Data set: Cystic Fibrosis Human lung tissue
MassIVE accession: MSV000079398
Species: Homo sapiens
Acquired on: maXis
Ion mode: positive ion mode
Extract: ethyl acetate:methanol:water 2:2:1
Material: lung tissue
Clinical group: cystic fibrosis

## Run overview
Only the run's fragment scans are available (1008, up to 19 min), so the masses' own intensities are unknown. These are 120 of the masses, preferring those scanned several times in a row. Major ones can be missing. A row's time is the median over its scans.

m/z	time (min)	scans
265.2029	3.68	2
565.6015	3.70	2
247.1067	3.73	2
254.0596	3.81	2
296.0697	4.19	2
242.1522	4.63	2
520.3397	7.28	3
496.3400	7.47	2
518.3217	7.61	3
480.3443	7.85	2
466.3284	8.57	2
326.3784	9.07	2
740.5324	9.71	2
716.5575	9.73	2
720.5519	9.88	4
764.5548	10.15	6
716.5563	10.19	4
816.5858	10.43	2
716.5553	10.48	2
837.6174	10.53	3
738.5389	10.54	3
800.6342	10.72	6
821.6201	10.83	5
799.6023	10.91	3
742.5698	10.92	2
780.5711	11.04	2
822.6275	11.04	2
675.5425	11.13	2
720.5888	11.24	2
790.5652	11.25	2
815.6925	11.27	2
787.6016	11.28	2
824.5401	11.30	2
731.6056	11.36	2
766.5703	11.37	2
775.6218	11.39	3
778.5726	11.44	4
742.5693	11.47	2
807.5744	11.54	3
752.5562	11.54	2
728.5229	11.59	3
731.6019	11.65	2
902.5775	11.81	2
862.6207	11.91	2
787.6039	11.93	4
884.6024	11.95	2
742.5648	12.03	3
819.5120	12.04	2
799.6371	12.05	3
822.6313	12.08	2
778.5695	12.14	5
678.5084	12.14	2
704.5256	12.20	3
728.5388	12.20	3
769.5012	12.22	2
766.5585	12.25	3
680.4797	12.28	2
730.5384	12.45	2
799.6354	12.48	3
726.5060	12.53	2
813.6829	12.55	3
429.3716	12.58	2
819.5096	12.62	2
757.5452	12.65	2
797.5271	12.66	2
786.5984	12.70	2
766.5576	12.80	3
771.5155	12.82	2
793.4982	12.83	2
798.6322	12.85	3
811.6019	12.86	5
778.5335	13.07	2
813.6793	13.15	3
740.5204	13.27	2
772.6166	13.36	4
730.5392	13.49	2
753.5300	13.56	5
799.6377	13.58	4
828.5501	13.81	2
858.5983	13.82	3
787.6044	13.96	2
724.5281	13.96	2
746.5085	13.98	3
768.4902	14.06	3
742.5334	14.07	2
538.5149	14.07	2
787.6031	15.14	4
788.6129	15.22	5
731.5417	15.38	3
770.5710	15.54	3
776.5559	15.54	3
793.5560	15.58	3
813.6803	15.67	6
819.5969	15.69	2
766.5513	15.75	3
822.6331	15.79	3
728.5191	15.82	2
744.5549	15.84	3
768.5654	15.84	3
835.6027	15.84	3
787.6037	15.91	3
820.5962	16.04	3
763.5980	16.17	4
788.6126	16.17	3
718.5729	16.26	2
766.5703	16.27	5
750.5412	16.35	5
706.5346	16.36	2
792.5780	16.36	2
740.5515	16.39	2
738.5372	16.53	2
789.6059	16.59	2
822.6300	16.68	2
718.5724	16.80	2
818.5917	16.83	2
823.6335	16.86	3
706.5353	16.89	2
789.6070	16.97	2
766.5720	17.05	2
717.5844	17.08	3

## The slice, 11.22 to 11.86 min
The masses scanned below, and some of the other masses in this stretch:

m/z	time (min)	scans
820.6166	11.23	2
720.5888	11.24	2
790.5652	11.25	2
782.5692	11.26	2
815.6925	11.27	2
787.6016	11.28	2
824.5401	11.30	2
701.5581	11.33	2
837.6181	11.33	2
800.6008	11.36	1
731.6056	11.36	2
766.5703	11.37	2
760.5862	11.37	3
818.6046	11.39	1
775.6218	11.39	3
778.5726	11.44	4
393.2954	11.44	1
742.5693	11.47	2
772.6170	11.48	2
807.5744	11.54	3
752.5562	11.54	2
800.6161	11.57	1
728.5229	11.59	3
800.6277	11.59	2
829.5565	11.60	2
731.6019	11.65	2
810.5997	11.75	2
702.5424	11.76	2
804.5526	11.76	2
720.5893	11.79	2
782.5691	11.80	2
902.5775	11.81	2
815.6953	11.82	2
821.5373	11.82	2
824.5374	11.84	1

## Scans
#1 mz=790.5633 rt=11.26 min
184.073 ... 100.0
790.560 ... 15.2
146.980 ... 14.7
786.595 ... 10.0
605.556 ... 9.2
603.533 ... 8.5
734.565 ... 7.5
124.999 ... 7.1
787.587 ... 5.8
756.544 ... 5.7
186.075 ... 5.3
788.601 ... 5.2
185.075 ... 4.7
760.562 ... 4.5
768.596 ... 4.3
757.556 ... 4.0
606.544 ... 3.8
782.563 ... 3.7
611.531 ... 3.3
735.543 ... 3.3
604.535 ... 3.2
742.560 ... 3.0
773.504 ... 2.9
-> C42H81NO10P+; most likely C42H80NO10P as [M+H]+. No structure assigned. Likely class: Glycerophospholipids.
Peak assignments:
790.560 = C42H81NO10P+ (precursor)
734.565 = C40H81NO8P+ (loss of C2O2)
603.533 = C39H71O4+

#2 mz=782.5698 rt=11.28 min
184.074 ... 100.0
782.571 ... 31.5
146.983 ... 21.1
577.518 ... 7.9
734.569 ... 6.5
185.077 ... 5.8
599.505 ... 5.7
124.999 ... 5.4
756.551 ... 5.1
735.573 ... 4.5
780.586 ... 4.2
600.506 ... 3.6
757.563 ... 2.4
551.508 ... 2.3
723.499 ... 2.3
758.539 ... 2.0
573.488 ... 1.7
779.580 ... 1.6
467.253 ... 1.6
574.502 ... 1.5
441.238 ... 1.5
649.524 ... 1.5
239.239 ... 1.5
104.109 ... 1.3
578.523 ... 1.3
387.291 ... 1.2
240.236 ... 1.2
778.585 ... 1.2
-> Composition C42H82NNaO8P+; not identified further. Likely class: Glycerophospholipids.
Peak assignments:
782.571 = C42H82NNaO8P+ (precursor)
599.505 = C39H67O4+

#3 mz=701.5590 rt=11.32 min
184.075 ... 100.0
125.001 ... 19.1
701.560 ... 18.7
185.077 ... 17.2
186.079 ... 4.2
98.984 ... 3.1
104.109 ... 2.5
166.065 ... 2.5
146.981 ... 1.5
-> Fragments are those of a sphingomyelin. Mass fits SM 34:2;O2, C39H77N2O6P, as [M+H]+.

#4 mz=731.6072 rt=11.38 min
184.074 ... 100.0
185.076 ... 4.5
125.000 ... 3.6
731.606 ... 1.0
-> Composition C41H84N2O6P+; not identified further. Likely class: Sphingolipids.

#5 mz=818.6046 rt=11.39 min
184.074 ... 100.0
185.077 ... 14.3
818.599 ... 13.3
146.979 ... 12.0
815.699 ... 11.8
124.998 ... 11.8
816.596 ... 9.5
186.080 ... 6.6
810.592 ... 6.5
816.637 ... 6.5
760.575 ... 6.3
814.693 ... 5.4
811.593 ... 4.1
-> C48H85NO7P+; most likely C48H84NO7P as [M+H]+. No structure assigned. A better scan would help confirm this.

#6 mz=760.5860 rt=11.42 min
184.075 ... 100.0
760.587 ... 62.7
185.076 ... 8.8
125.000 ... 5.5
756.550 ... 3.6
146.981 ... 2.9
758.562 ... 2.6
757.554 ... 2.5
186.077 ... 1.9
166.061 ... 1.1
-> C42H83NO8P+; most likely C42H82NO8P as [M+H]+. No structure assigned. Likely class: Glycerophospholipids.

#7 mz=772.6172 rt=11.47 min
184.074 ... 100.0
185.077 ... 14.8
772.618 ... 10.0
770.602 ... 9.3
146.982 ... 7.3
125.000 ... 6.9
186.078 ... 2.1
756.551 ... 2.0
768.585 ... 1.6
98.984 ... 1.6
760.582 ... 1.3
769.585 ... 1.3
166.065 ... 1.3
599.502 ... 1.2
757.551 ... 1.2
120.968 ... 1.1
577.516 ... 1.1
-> C44H87NO7P+; most likely C44H86NO7P as [M+H]+. No structure assigned. Likely class: Glycerophospholipids.

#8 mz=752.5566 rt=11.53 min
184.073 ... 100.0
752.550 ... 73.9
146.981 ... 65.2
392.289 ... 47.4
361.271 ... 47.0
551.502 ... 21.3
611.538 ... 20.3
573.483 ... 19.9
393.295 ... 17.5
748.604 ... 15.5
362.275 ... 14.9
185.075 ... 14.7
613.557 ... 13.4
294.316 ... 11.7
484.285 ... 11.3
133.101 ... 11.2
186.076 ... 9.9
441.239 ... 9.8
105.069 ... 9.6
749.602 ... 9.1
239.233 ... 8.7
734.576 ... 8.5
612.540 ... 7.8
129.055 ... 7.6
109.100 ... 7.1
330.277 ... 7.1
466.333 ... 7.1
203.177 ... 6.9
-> Composition C43H79NO7P+; not identified further. Likely class: Glycerophospholipids.
Peak assignments:
752.550 = C43H79NO7P+ (precursor)
613.557 = C41H73O3+
611.538 = C41H71O3+
573.483 = C37H65O4+
551.502 = C35H67O4+
441.239 = C23H38O6P+
392.289 = C20H43NO4P+
361.271 = C23H37O3+
330.277 = C22H36NO+
294.316 = C20H40N+
203.177 = C15H23+
133.101 = C10H13+
129.055 = C6H9O3+
109.100 = C8H13+
105.069 = C8H9+

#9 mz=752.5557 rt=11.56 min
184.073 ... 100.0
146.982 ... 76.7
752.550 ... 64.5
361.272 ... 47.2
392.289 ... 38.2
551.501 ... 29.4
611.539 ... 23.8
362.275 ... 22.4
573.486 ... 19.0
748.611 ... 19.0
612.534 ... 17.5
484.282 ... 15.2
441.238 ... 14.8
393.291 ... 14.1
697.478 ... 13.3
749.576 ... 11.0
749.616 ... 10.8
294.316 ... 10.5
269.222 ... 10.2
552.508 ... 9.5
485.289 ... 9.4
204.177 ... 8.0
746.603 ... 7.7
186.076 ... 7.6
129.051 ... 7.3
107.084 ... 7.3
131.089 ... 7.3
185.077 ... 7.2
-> Best ion formula, uncertain: C43H79NO7P+. Likely class: Glycerophospholipids.
Peak assignments:
752.550 = C43H79NO7P+ (precursor)
612.534 = C40H70NO3+
611.539 = C41H71O3+
573.486 = C37H65O4+
551.501 = C35H67O4+
484.282 = C25H43NO6P+
441.238 = C23H38O6P+
392.289 = C20H43NO4P+
361.272 = C23H37O3+
294.316 = C20H40N+
107.084 = C8H11+

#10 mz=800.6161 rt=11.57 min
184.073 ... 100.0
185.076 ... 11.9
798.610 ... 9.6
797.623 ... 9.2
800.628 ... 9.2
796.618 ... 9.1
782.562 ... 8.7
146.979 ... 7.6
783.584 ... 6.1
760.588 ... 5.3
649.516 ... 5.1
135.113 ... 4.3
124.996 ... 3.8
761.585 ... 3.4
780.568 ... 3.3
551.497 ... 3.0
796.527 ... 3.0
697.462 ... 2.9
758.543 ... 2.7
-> C45H87NO8P+; most likely C45H86NO8P as [M+H]+. No structure assigned. Likely class: Glycerophospholipids. A better scan would help confirm this.
Peak assignments:
783.584 = C45H84O8P+ (loss of NH3)
760.588 = C42H83NO8P+ (loss of C3H4)

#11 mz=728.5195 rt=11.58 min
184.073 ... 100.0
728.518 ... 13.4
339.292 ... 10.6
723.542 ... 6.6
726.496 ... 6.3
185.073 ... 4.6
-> Fragments are those of a phosphatidylcholine. Mass fits PC 32:3, C40H74NO8P, as [M+H]+.

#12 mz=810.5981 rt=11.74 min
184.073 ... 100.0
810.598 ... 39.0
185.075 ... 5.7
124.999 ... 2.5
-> C46H85NO8P+; most likely C46H84NO8P as [M+H]+. No structure assigned. Likely class: Glycerophospholipids.

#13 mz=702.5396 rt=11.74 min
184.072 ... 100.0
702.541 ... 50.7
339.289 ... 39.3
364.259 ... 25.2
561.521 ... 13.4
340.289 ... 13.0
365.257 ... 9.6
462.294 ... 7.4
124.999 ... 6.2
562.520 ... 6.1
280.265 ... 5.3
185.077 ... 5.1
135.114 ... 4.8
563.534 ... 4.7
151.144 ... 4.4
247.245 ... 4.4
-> Composition C39H77NO7P+; not identified further. Likely class: Glycerophospholipids.
Peak assignments:
702.541 = C39H77NO7P+ (precursor)
562.520 = C36H68NO3+
561.521 = C37H69O3+
462.294 = C23H45NO6P+
364.259 = C18H39NO4P+
339.289 = C21H39O3+
280.265 = C18H34NO+

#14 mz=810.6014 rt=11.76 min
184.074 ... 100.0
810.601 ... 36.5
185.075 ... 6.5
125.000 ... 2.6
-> C46H85NO8P+; most likely C46H84NO8P as [M+H]+. No structure assigned. Likely class: Glycerophospholipids.

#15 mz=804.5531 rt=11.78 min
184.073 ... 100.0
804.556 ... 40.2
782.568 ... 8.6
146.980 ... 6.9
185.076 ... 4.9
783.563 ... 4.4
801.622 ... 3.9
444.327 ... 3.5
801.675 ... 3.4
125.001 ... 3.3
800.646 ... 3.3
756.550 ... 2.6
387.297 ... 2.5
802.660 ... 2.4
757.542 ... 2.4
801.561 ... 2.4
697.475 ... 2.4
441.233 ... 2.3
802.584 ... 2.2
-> C46H79NO8P+; most likely C46H78NO8P as [M+H]+. No structure assigned. Likely class: Glycerophospholipids.

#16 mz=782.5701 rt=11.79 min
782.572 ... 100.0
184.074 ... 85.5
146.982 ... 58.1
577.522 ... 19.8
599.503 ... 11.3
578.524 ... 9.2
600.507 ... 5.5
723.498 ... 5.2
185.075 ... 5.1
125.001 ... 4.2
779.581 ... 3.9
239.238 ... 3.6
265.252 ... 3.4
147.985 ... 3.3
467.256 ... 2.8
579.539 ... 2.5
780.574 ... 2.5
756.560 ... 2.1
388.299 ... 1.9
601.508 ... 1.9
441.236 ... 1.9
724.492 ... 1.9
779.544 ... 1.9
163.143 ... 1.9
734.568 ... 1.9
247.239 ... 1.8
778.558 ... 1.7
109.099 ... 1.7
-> Composition C42H82NNaO8P+; not identified further. Likely class: Glycerophospholipids.
Peak assignments:
782.572 = C42H82NNaO8P+ (precursor)
723.498 = C39H73NaO8P+ (loss of C3H9N)
239.238 = C16H31O+

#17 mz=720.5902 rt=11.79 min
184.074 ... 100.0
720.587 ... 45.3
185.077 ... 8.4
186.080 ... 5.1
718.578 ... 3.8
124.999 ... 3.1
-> Lipid: PC O-32:0 (C40H82NO7P, [M+H]+).

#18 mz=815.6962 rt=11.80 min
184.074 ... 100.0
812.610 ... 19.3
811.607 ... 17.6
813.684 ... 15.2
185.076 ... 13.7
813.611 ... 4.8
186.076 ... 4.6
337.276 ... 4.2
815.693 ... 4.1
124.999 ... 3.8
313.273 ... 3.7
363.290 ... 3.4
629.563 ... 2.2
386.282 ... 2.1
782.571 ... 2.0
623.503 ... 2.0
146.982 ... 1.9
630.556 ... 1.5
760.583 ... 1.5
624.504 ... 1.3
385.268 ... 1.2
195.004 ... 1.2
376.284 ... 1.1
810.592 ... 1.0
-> Lipid: SM 42:1;O2 (C47H95N2O6P, [M+H]+).

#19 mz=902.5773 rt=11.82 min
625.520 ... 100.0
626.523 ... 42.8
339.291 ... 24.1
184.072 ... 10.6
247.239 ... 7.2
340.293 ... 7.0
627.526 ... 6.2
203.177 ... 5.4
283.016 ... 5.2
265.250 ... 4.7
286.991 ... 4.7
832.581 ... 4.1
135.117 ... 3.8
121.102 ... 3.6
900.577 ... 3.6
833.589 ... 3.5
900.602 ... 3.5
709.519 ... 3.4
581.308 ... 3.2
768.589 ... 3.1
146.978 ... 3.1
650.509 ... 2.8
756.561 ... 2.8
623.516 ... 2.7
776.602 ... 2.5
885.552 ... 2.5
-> Composition C47H85NO13P+; not identified further. Likely class: Glycerophospholipids.
Peak assignments:
283.016 = C15H8O4P+
265.250 = C18H33O+

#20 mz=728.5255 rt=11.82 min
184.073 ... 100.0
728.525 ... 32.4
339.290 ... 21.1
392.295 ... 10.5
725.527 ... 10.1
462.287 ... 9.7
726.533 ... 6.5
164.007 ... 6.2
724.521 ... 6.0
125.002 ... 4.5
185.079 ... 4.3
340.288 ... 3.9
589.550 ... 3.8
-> [M+H]+ of PC 32:3, C40H74NO8P (rule-based lipid annotation).
Peak assignments:
728.525 = C40H75NO8P+ (precursor)
392.295 = C27H38NO+
339.290 = C21H39O3+

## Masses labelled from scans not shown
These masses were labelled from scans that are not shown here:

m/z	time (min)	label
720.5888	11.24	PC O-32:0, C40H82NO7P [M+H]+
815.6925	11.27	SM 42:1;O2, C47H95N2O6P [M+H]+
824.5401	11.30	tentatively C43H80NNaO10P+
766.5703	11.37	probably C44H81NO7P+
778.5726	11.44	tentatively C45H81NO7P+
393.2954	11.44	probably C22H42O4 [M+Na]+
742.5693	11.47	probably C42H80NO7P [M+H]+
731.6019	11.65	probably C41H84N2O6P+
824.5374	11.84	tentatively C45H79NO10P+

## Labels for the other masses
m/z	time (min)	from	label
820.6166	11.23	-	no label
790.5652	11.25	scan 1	probably C42H80NO10P [M+H]+
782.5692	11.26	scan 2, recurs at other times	C42H82NNaO8P+ (perhaps background, or a peak's tail)
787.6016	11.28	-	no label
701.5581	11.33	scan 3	SM 34:2;O2, C39H77N2O6P [M+H]+
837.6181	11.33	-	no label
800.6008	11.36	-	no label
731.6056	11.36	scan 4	C41H84N2O6P+
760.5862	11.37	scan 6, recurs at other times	probably C42H82NO8P [M+H]+ (perhaps background, or a peak's tail)
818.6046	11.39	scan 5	probably C48H84NO7P [M+H]+
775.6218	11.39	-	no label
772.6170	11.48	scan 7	probably C44H86NO7P [M+H]+
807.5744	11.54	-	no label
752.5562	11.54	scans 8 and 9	C43H79NO7P+
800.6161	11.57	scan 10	probably C45H86NO8P [M+H]+
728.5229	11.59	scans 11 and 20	PC 32:3, C40H74NO8P [M+H]+
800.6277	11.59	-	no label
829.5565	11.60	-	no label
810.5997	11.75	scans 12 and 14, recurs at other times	probably C46H84NO8P [M+H]+ (perhaps background, or a peak's tail)
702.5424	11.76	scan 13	C39H77NO7P+
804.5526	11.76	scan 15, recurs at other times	probably C46H78NO8P [M+H]+ (perhaps background, or a peak's tail)
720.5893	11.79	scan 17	PC O-32:0, C40H82NO7P [M+H]+
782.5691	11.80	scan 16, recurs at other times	C42H82NNaO8P+ (perhaps background, or a peak's tail)
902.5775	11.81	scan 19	C47H85NO13P+
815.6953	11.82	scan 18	SM 42:1;O2, C47H95N2O6P [M+H]+
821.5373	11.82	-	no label